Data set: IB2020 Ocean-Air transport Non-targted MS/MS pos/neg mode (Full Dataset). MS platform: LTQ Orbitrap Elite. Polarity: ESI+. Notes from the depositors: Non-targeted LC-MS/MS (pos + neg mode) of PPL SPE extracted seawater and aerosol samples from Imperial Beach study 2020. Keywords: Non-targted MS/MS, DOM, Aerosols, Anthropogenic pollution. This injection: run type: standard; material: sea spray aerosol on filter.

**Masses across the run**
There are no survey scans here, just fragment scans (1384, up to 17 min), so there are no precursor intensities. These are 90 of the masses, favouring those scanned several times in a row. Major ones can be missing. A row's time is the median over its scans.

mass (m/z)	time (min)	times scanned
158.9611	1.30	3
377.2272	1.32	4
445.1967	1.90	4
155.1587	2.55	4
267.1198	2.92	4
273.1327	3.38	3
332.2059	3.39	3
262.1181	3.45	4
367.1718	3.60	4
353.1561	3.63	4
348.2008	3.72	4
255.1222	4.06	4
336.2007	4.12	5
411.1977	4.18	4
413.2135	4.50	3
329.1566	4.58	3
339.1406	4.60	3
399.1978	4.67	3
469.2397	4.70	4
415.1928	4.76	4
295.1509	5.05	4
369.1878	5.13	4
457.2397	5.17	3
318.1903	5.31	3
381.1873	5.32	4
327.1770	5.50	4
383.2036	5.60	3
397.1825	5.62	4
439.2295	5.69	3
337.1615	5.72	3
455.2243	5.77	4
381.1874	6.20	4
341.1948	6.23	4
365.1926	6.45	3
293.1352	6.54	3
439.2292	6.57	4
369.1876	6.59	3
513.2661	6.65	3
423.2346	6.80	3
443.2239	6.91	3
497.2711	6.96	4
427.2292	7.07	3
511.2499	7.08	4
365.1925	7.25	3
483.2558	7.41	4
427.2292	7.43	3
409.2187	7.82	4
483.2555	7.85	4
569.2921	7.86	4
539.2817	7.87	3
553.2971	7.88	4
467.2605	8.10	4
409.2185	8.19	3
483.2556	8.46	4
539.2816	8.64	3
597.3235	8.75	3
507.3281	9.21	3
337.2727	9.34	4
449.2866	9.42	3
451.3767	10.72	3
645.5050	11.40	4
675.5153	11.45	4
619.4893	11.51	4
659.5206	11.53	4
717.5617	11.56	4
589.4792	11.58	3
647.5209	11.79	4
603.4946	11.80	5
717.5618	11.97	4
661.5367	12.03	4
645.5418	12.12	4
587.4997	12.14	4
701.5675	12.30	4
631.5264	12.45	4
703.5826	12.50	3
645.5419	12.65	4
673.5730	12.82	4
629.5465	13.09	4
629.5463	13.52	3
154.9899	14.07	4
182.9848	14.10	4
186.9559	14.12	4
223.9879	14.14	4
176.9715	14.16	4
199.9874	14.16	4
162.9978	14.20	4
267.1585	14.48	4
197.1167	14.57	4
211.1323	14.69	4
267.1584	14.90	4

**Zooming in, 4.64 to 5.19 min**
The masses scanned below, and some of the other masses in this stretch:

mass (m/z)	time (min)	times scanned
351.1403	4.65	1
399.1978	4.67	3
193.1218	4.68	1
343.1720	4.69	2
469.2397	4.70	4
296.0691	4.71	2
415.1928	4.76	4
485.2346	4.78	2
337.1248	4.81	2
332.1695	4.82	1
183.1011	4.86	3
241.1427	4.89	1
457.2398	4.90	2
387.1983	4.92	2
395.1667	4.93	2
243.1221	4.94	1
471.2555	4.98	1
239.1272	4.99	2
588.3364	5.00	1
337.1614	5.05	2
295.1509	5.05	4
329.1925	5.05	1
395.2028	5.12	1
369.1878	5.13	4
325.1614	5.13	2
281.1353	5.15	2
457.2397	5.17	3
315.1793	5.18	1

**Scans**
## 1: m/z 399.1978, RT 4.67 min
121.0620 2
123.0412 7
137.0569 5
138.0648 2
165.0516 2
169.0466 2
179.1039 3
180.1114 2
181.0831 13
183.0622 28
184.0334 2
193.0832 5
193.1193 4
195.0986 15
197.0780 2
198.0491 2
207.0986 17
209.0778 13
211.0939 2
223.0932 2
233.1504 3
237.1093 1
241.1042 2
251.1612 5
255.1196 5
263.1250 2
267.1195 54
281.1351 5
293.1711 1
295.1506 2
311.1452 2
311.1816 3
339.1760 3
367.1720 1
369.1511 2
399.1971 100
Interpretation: C18H32NaO8+; most likely C18H32O8 as [M+Na]+. No structure assigned.
Fragment ions: m/z 399.1971 C18H32NaO8+ precursor; m/z 339.1760 C16H28NaO6+ loss of C2H4O2; m/z 311.1816 C15H28NaO5+ loss of C3H4O3; m/z 281.1351 C13H22NaO5+; m/z 267.1195 C12H20NaO5+; m/z 255.1196 C11H20NaO5+; m/z 251.1612 C13H24NaO3+; m/z 241.1042 C10H18NaO5+; m/z 233.1504 C13H22NaO2+; m/z 223.0932 C10H16NaO4+; m/z 209.0778 C9H14NaO4+; m/z 207.0986 C10H16NaO3+; m/z 195.0986 C9H16NaO3+; m/z 193.1193 C10H18NaO2+; m/z 193.0832 C9H14NaO3+; m/z 183.0622 C7H12NaO4+; m/z 181.0831 C8H14NaO3+; m/z 179.1039 C9H16NaO2+; m/z 165.0516 C7H10NaO3+; m/z 137.0569 C6H10NaO2+

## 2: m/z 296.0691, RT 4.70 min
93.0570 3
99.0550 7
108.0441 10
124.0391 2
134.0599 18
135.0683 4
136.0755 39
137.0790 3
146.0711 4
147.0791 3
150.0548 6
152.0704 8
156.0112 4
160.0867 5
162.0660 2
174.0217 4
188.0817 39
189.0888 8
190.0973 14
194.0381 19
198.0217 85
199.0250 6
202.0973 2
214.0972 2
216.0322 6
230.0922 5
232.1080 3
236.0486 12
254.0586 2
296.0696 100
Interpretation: Level 2: Acetyl-sulfamethoxazole | C12H13N3O4S | [M+H]+ | N(c1cc(C)on1)S(=O)(=O)c1ccc(NC(C)=O)cc1.
Fragment ions: m/z 296.0696 C12H14N3O4S+ precursor; m/z 254.0586 C10H12N3O3S+ loss of C2H2O; m/z 236.0486 C10H10N3O2S+ loss of C2H4O2; m/z 232.1080 C12H14N3O2+ loss of O2S; m/z 230.0922 C12H12N3O2+ loss of H2O2S; m/z 216.0322 C8H10NO4S+ loss of C4H4N2; m/z 214.0972 C12H12N3O+ loss of H2O3S; m/z 202.0973 C11H12N3O+ loss of CH2O3S; m/z 198.0217 C8H8NO3S+ (*S(=O)(=O)c1ccc(NC(C)=O)cc1); m/z 194.0381 C8H8N3OS+; m/z 190.0973 C10H12N3O+; m/z 188.0817 C10H10N3O+; m/z 174.0217 C6H8NO3S+; m/z 162.0660 C8H8N3O+; m/z 160.0867 C9H10N3+; m/z 156.0112 C6H6NO2S+; m/z 152.0704 C8H10NO2+; m/z 150.0548 C8H8NO2+; m/z 147.0791 C10H11O+; m/z 146.0711 C8H8N3+; m/z 136.0755 C8H10NO+ (*c1ccc(NC(C)=O)cc1); m/z 134.0599 C8H8NO+ (*c1ccc(NC(C)=O)cc1)

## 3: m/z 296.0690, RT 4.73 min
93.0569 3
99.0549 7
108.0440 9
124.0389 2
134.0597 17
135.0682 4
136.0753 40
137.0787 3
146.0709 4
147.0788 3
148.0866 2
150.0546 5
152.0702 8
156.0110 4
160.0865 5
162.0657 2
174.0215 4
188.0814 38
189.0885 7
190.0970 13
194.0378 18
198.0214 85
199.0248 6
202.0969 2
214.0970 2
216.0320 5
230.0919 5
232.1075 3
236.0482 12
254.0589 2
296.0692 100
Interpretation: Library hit: Acetyl-sulfamethoxazole; C12H13N3O4S; [M+H]+; CC(=O)Nc1ccc(S(=O)(=O)Nc2cc(C)on2)cc1.
Fragment ions: m/z 296.0692 C12H14N3O4S+ precursor; m/z 254.0589 C10H12N3O3S+ loss of C2H2O; m/z 236.0482 C10H10N3O2S+ loss of C2H4O2; m/z 232.1075 C12H14N3O2+ loss of O2S; m/z 230.0919 C12H12N3O2+ loss of H2O2S; m/z 216.0320 C8H10NO4S+ loss of C4H4N2; m/z 214.0970 C12H12N3O+ loss of H2O3S; m/z 202.0969 C11H12N3O+ loss of CH2O3S; m/z 198.0214 C8H8NO3S+ (*S(=O)(=O)c1ccc(NC(C)=O)cc1); m/z 194.0378 C8H8N3OS+; m/z 190.0970 C10H12N3O+; m/z 188.0814 C10H10N3O+; m/z 174.0215 C6H8NO3S+; m/z 162.0657 C8H8N3O+; m/z 160.0865 C9H10N3+; m/z 156.0110 C6H6NO2S+; m/z 152.0702 C8H10NO2+; m/z 150.0546 C8H8NO2+; m/z 148.0866 C8H10N3+; m/z 146.0709 C8H8N3+; m/z 136.0753 C8H10NO+ (*c1ccc(NC(C)=O)cc1); m/z 134.0597 C8H8NO+ (*c1ccc(NC(C)=O)cc1)

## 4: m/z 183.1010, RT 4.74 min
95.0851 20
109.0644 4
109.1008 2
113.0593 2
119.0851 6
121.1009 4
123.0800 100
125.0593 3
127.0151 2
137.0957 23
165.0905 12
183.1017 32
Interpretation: C10H15O3+; most likely C10H14O3 as [M+H]+. No structure assigned.
Fragment ions: m/z 183.1017 C10H15O3+ precursor; m/z 165.0905 C10H13O2+ loss of H2O; m/z 137.0957 C9H13O+ loss of CH2O2; m/z 121.1009 C9H13+ loss of CH2O3; m/z 119.0851 C9H11+ loss of CH2O2 + H2O; m/z 95.0851 C7H11+ loss of C3H4O3

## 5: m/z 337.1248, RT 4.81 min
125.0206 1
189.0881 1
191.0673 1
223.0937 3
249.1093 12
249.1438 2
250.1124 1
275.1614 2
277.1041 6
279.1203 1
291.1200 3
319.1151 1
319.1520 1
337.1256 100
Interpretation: C15H22NaO7+; most likely C15H22O7 as [M+Na]+. No structure assigned.
Fragment ions: m/z 337.1256 C15H22NaO7+ precursor; m/z 319.1151 C15H20NaO6+ loss of H2O; m/z 291.1200 C14H20NaO5+ loss of CH2O2; m/z 277.1041 C13H18NaO5+ loss of C2H4O2; m/z 249.1438 C13H22NaO3+ loss of C2O4; m/z 249.1093 C12H18NaO4+ loss of C3H4O3; m/z 223.0937 C10H16NaO4+; m/z 191.0673 C9H12NaO3+; m/z 189.0881 C10H14NaO2+; m/z 125.0206 C4H6NaO3+

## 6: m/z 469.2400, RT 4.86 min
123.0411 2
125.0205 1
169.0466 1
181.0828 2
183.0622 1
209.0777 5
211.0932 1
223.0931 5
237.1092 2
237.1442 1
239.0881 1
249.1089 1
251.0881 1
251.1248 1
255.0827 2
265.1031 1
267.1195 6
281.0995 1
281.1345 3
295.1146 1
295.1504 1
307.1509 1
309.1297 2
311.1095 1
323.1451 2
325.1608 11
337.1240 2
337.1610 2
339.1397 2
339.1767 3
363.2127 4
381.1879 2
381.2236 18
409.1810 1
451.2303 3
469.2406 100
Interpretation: C22H38NaO9+; most likely C22H38O9 as [M+Na]+. No structure assigned.
Fragment ions: m/z 469.2406 C22H38NaO9+ precursor; m/z 451.2303 C22H36NaO8+ loss of H2O; m/z 409.1810 C19H30NaO8+ loss of C3H8O; m/z 339.1397 C15H24NaO7+; m/z 337.1610 C16H26NaO6+; m/z 337.1240 C15H22NaO7+; m/z 325.1608 C15H26NaO6+; m/z 323.1451 C15H24NaO6+; m/z 311.1095 C13H20NaO7+; m/z 309.1297 C14H22NaO6+; m/z 307.1509 C15H24NaO5+; m/z 295.1504 C14H24NaO5+; m/z 295.1146 C13H20NaO6+; m/z 281.1345 C13H22NaO5+; m/z 281.0995 C12H18NaO6+; m/z 267.1195 C12H20NaO5+; m/z 265.1031 C12H18NaO5+; m/z 255.0827 C10H16NaO6+; m/z 251.1248 C12H20NaO4+; m/z 251.0881 C11H16NaO5+; m/z 249.1089 C12H18NaO4+; m/z 239.0881 C10H16NaO5+; m/z 237.1442 C12H22NaO3+; m/z 237.1092 C11H18NaO4+; m/z 223.0931 C10H16NaO4+; m/z 211.0932 C9H16NaO4+; m/z 209.0777 C9H14NaO4+; m/z 183.0622 C7H12NaO4+; m/z 181.0828 C8H14NaO3+; m/z 169.0466 C6H10NaO4+; m/z 125.0205 C4H6NaO3+

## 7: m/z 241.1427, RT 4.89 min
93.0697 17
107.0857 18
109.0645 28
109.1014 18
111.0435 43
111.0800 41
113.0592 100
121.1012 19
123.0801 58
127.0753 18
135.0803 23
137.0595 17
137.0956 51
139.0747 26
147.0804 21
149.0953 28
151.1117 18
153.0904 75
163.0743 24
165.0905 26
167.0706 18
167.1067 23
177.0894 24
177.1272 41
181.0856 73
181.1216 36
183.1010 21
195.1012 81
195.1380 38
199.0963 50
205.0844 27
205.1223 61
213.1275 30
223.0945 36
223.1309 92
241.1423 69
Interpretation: C13H21O4+; most likely C13H20O4 as [M+H]+. No structure assigned.
Fragment ions: m/z 241.1423 C13H21O4+ precursor; m/z 223.1309 C13H19O3+ loss of H2O; m/z 205.1223 C13H17O2+ loss of 2 H2O; m/z 199.0963 C10H15O4+ loss of C3H6; m/z 195.1380 C12H19O2+ loss of CH2O2; m/z 195.1012 C11H15O3+ loss of C2H6O; m/z 183.1010 C10H15O3+ loss of C3H6O; m/z 181.1216 C11H17O2+ loss of C2H4O2; m/z 181.0856 C10H13O3+ loss of C3H8O; m/z 177.1272 C12H17O+ loss of CH2O2 + H2O; m/z 177.0894 C11H13O2+; m/z 167.1067 C10H15O2+ loss of C3H6O2; m/z 167.0706 C9H11O3+ loss of C4H10O; m/z 165.0905 C10H13O2+ loss of C3H8O2; m/z 163.0743 C10H11O2+; m/z 153.0904 C9H13O2+ loss of C4H8O2; m/z 151.1117 C10H15O+ loss of C3H6O3; m/z 149.0953 C10H13O+ loss of C3H8O3; m/z 147.0804 C10H11O+; m/z 139.0747 C8H11O2+; m/z 137.0956 C9H13O+; m/z 137.0595 C8H9O2+; m/z 135.0803 C9H11O+; m/z 127.0753 C7H11O2+; m/z 121.1012 C9H13+; m/z 113.0592 C6H9O2+; m/z 111.0800 C7H11O+; m/z 111.0435 C6H7O2+; m/z 109.1014 C8H13+; m/z 109.0645 C7H9O+; m/z 107.0857 C8H11+; m/z 93.0697 C7H9+

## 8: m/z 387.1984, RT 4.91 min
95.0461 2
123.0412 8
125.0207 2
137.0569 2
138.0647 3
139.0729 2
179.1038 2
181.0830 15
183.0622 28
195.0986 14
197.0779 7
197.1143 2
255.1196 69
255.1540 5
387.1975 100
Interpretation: C17H32NaO8+; most likely C17H32O8 as [M+Na]+. No structure assigned.
Fragment ions: m/z 387.1975 C17H32NaO8+ precursor; m/z 255.1540 C12H24NaO4+; m/z 255.1196 C11H20NaO5+; m/z 197.0779 C8H14NaO4+; m/z 195.0986 C9H16NaO3+; m/z 183.0622 C7H12NaO4+; m/z 181.0830 C8H14NaO3+

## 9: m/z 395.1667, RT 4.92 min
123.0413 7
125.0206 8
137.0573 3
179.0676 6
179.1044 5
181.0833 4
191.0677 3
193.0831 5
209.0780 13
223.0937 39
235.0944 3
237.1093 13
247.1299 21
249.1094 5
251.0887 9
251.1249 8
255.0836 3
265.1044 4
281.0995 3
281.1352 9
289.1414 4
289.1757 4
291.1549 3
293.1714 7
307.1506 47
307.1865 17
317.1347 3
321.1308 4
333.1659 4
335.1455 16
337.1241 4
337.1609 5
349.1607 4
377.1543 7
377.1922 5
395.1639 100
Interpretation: C18H28NaO8+; most likely C18H28O8 as [M+Na]+. No structure assigned.
Fragment ions: m/z 395.1639 C18H28NaO8+ precursor; m/z 377.1543 C18H26NaO7+ loss of H2O; m/z 349.1607 C17H26NaO6+ loss of CH2O2; m/z 337.1609 C16H26NaO6+ loss of C2H2O2; m/z 337.1241 C15H22NaO7+ loss of C3H6O; m/z 335.1455 C16H24NaO6+ loss of C2H4O2; m/z 333.1659 C17H26NaO5+ loss of CH2O3; m/z 317.1347 C16H22NaO5+ loss of C2H6O3; m/z 307.1865 C16H28NaO4+ loss of C2O4; m/z 307.1506 C15H24NaO5+ loss of C3H4O3; m/z 293.1714 C15H26NaO4+; m/z 291.1549 C15H24NaO4+; m/z 289.1757 C16H26NaO3+; m/z 281.1352 C13H22NaO5+; m/z 251.1249 C12H20NaO4+; m/z 249.1094 C12H18NaO4+; m/z 247.1299 C13H20NaO3+; m/z 237.1093 C11H18NaO4+; m/z 223.0937 C10H16NaO4+; m/z 209.0780 C9H14NaO4+; m/z 193.0831 C9H14NaO3+; m/z 191.0677 C9H12NaO3+; m/z 181.0833 C8H14NaO3+; m/z 179.1044 C9H16NaO2+; m/z 179.0676 C8H12NaO3+; m/z 137.0573 C6H10NaO2+; m/z 125.0206 C4H6NaO3+

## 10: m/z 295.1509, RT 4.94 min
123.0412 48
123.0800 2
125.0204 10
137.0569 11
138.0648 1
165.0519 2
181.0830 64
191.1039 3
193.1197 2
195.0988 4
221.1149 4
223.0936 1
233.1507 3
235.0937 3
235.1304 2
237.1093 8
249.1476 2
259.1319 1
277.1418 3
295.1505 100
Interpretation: Ion formula probably C16H23O5+. Possibly formed in the source. Some main peaks are unassigned, so the spectrum may be mixed.

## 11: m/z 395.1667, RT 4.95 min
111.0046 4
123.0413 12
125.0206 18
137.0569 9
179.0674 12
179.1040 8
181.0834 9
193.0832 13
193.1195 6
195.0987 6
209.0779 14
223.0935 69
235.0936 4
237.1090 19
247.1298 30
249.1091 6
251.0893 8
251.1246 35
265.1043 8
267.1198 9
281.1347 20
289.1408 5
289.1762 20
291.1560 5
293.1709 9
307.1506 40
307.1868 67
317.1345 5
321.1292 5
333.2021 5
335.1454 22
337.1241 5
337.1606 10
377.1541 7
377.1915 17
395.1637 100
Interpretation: C18H28NaO8+; most likely C18H28O8 as [M+Na]+. No structure assigned.
Fragment ions: m/z 395.1637 C18H28NaO8+ precursor; m/z 377.1541 C18H26NaO7+ loss of H2O; m/z 337.1606 C16H26NaO6+ loss of C2H2O2; m/z 337.1241 C15H22NaO7+ loss of C3H6O; m/z 335.1454 C16H24NaO6+ loss of C2H4O2; m/z 321.1292 C15H22NaO6+ loss of C3H6O2; m/z 317.1345 C16H22NaO5+ loss of C2H6O3; m/z 307.1868 C16H28NaO4+ loss of C2O4; m/z 307.1506 C15H24NaO5+ loss of C3H4O3; m/z 293.1709 C15H26NaO4+; m/z 289.1762 C16H26NaO3+; m/z 281.1347 C13H22NaO5+; m/z 267.1198 C12H20NaO5+; m/z 251.1246 C12H20NaO4+; m/z 249.1091 C12H18NaO4+; m/z 247.1298 C13H20NaO3+; m/z 237.1090 C11H18NaO4+; m/z 235.0936 C11H16NaO4+; m/z 223.0935 C10H16NaO4+; m/z 209.0779 C9H14NaO4+; m/z 195.0987 C9H16NaO3+; m/z 193.1195 C10H18NaO2+; m/z 193.0832 C9H14NaO3+; m/z 181.0834 C8H14NaO3+; m/z 179.1040 C9H16NaO2+; m/z 179.0674 C8H12NaO3+; m/z 137.0569 C6H10NaO2+; m/z 125.0206 C4H6NaO3+; m/z 111.0046 C3H4NaO3+

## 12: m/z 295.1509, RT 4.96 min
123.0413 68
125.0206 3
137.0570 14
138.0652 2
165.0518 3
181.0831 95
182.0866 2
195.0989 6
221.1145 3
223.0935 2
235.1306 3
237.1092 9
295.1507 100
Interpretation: Ion formula probably C14H24NaO5+.
Fragment ions: m/z 295.1507 C14H24NaO5+ precursor; m/z 237.1092 C11H18NaO4+ loss of C3H6O; m/z 195.0989 C9H16NaO3+; m/z 181.0831 C8H14NaO3+; m/z 137.0570 C6H10NaO2+

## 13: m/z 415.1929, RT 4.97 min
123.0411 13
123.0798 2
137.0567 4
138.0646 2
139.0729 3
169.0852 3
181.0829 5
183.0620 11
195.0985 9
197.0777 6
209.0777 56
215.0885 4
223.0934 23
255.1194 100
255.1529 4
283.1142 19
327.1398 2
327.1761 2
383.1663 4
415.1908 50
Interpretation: C18H32NaO9+; most likely C18H32O9 as [M+Na]+. No structure assigned.
Fragment ions: m/z 415.1908 C18H32NaO9+ precursor; m/z 283.1142 C12H20NaO6+; m/z 255.1194 C11H20NaO5+; m/z 223.0934 C10H16NaO4+; m/z 215.0885 C8H16NaO5+; m/z 209.0777 C9H14NaO4+; m/z 197.0777 C8H14NaO4+; m/z 195.0985 C9H16NaO3+; m/z 183.0620 C7H12NaO4+; m/z 181.0829 C8H14NaO3+

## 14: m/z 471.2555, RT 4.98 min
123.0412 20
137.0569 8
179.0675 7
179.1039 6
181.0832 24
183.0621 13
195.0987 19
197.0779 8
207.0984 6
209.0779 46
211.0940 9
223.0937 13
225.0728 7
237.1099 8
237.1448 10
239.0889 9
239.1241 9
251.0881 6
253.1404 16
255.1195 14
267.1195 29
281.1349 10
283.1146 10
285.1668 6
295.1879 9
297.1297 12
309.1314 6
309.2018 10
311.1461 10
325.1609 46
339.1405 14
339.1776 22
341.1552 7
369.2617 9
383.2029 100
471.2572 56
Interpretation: Losses from the precursor: C6H10O5 to 309.2018. Tentative formulas, best first: C22H40NaO9+ 0.15. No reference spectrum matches.

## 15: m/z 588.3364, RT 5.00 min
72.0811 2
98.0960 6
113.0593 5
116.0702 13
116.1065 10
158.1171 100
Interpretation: Small ions: 116.0702 C5H10NO2+, 98.0960 C6H12N+. Tentative formulas, best first: C29H50NO11+ 0.33. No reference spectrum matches.

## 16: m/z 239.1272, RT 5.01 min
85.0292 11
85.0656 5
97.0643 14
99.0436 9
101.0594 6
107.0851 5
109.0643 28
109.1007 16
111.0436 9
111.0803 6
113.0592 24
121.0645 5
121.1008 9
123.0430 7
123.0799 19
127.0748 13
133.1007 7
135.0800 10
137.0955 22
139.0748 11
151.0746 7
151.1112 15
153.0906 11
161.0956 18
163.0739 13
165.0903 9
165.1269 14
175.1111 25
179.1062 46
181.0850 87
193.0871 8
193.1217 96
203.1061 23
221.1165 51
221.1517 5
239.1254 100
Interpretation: Ion formula C13H19O4+; adduct and structure open.
Fragment ions: m/z 239.1254 C13H19O4+ precursor; m/z 221.1165 C13H17O3+ loss of H2O; m/z 203.1061 C13H15O2+ loss of 2 H2O; m/z 193.1217 C12H17O2+ loss of CH2O2; m/z 181.0850 C10H13O3+ loss of C3H6O; m/z 179.1062 C11H15O2+ loss of C2H4O2; m/z 175.1111 C12H15O+ loss of CH2O2 + H2O; m/z 165.1269 C11H17O+ loss of C2H2O3; m/z 165.0903 C10H13O2+ loss of C3H6O2; m/z 163.0739 C10H11O2+ loss of C3H8O2; m/z 161.0956 C11H13O+ loss of C2H6O3; m/z 153.0906 C9H13O2+ loss of C4H6O2; m/z 151.1112 C10H15O+ loss of C3H4O3; m/z 151.0746 C9H11O2+ loss of C4H8O2; m/z 139.0748 C8H11O2+; m/z 137.0955 C9H13O+; m/z 135.0800 C9H11O+; m/z 133.1007 C10H13+; m/z 127.0748 C7H11O2+; m/z 121.1008 C9H13+; m/z 121.0645 C8H9O+; m/z 113.0592 C6H9O2+; m/z 111.0803 C7H11O+; m/z 111.0436 C6H7O2+; m/z 109.1007 C8H13+; m/z 109.0643 C7H9O+; m/z 107.0851 C8H11+; m/z 101.0594 C5H9O2+; m/z 99.0436 C5H7O2+; m/z 97.0643 C6H9O+; m/z 85.0656 C5H9O+; m/z 85.0292 C4H5O2+

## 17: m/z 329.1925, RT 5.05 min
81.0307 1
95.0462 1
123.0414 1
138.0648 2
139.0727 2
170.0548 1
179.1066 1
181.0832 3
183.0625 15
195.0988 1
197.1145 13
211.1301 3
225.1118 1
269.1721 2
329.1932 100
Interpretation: C15H30NaO6+; most likely C15H30O6 as [M+Na]+. No structure assigned.
Fragment ions: m/z 329.1932 C15H30NaO6+ precursor; m/z 269.1721 C13H26NaO4+ loss of C2H4O2; m/z 211.1301 C10H20NaO3+; m/z 197.1145 C9H18NaO3+; m/z 183.0625 C7H12NaO4+; m/z 181.0832 C8H14NaO3+; m/z 139.0727 C6H12NaO2+; m/z 95.0462 C4H8NaO+; m/z 81.0307 C3H6NaO+

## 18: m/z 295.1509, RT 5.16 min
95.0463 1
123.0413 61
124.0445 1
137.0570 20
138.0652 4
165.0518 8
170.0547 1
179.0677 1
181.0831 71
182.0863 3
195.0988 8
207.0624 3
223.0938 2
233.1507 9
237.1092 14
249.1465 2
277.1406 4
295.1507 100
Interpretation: Ion formula probably C14H24NaO5+.
Fragment ions: m/z 295.1507 C14H24NaO5+ precursor; m/z 277.1406 C14H22NaO4+ loss of H2O; m/z 237.1092 C11H18NaO4+ loss of C3H6O; m/z 233.1507 C13H22NaO2+ loss of CH2O3; m/z 207.0624 C9H12NaO4+ loss of C5H12O; m/z 195.0988 C9H16NaO3+; m/z 181.0831 C8H14NaO3+; m/z 165.0518 C7H10NaO3+; m/z 137.0570 C6H10NaO2+

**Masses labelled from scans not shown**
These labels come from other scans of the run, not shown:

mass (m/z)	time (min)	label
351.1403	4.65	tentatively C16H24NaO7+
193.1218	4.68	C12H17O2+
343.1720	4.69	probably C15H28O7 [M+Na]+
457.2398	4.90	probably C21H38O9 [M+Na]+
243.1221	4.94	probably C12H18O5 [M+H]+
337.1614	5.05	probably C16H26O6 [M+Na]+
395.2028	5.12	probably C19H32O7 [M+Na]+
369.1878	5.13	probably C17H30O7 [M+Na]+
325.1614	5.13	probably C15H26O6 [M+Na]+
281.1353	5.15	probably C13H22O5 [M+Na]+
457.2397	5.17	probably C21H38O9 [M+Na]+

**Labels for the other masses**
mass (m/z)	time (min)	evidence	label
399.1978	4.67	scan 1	probably C18H32O8 [M+Na]+
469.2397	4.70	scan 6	probably C22H38O9 [M+Na]+
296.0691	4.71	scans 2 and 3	putatively Acetyl-sulfamethoxazole, C12H13N3O4S [M+H]+
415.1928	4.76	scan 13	probably C18H32O9 [M+Na]+
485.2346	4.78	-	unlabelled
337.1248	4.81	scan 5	probably C15H22O7 [M+Na]+
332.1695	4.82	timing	probably [M+NH4]+ of the molecule that gives 337.1248 (C15H22O7)
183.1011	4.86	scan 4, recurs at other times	probably C10H14O3 [M+H]+ (perhaps background, or a peak's tail)
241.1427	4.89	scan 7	probably C13H20O4 [M+H]+
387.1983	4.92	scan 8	probably C17H32O8 [M+Na]+
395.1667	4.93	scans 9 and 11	probably C18H28O8 [M+Na]+
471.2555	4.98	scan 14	unlabelled
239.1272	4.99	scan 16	C13H19O4+
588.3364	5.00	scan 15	unlabelled
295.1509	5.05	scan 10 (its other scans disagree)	tentatively C16H23O5+ (the spectrum may be mixed)
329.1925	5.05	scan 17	probably C15H30O6 [M+Na]+
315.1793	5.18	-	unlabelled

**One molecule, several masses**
- At 4.81 min, 2 masses probably come from one molecule, C15H22O7: 337.1248 [M+Na]+ and 332.1695 [M+NH4]+.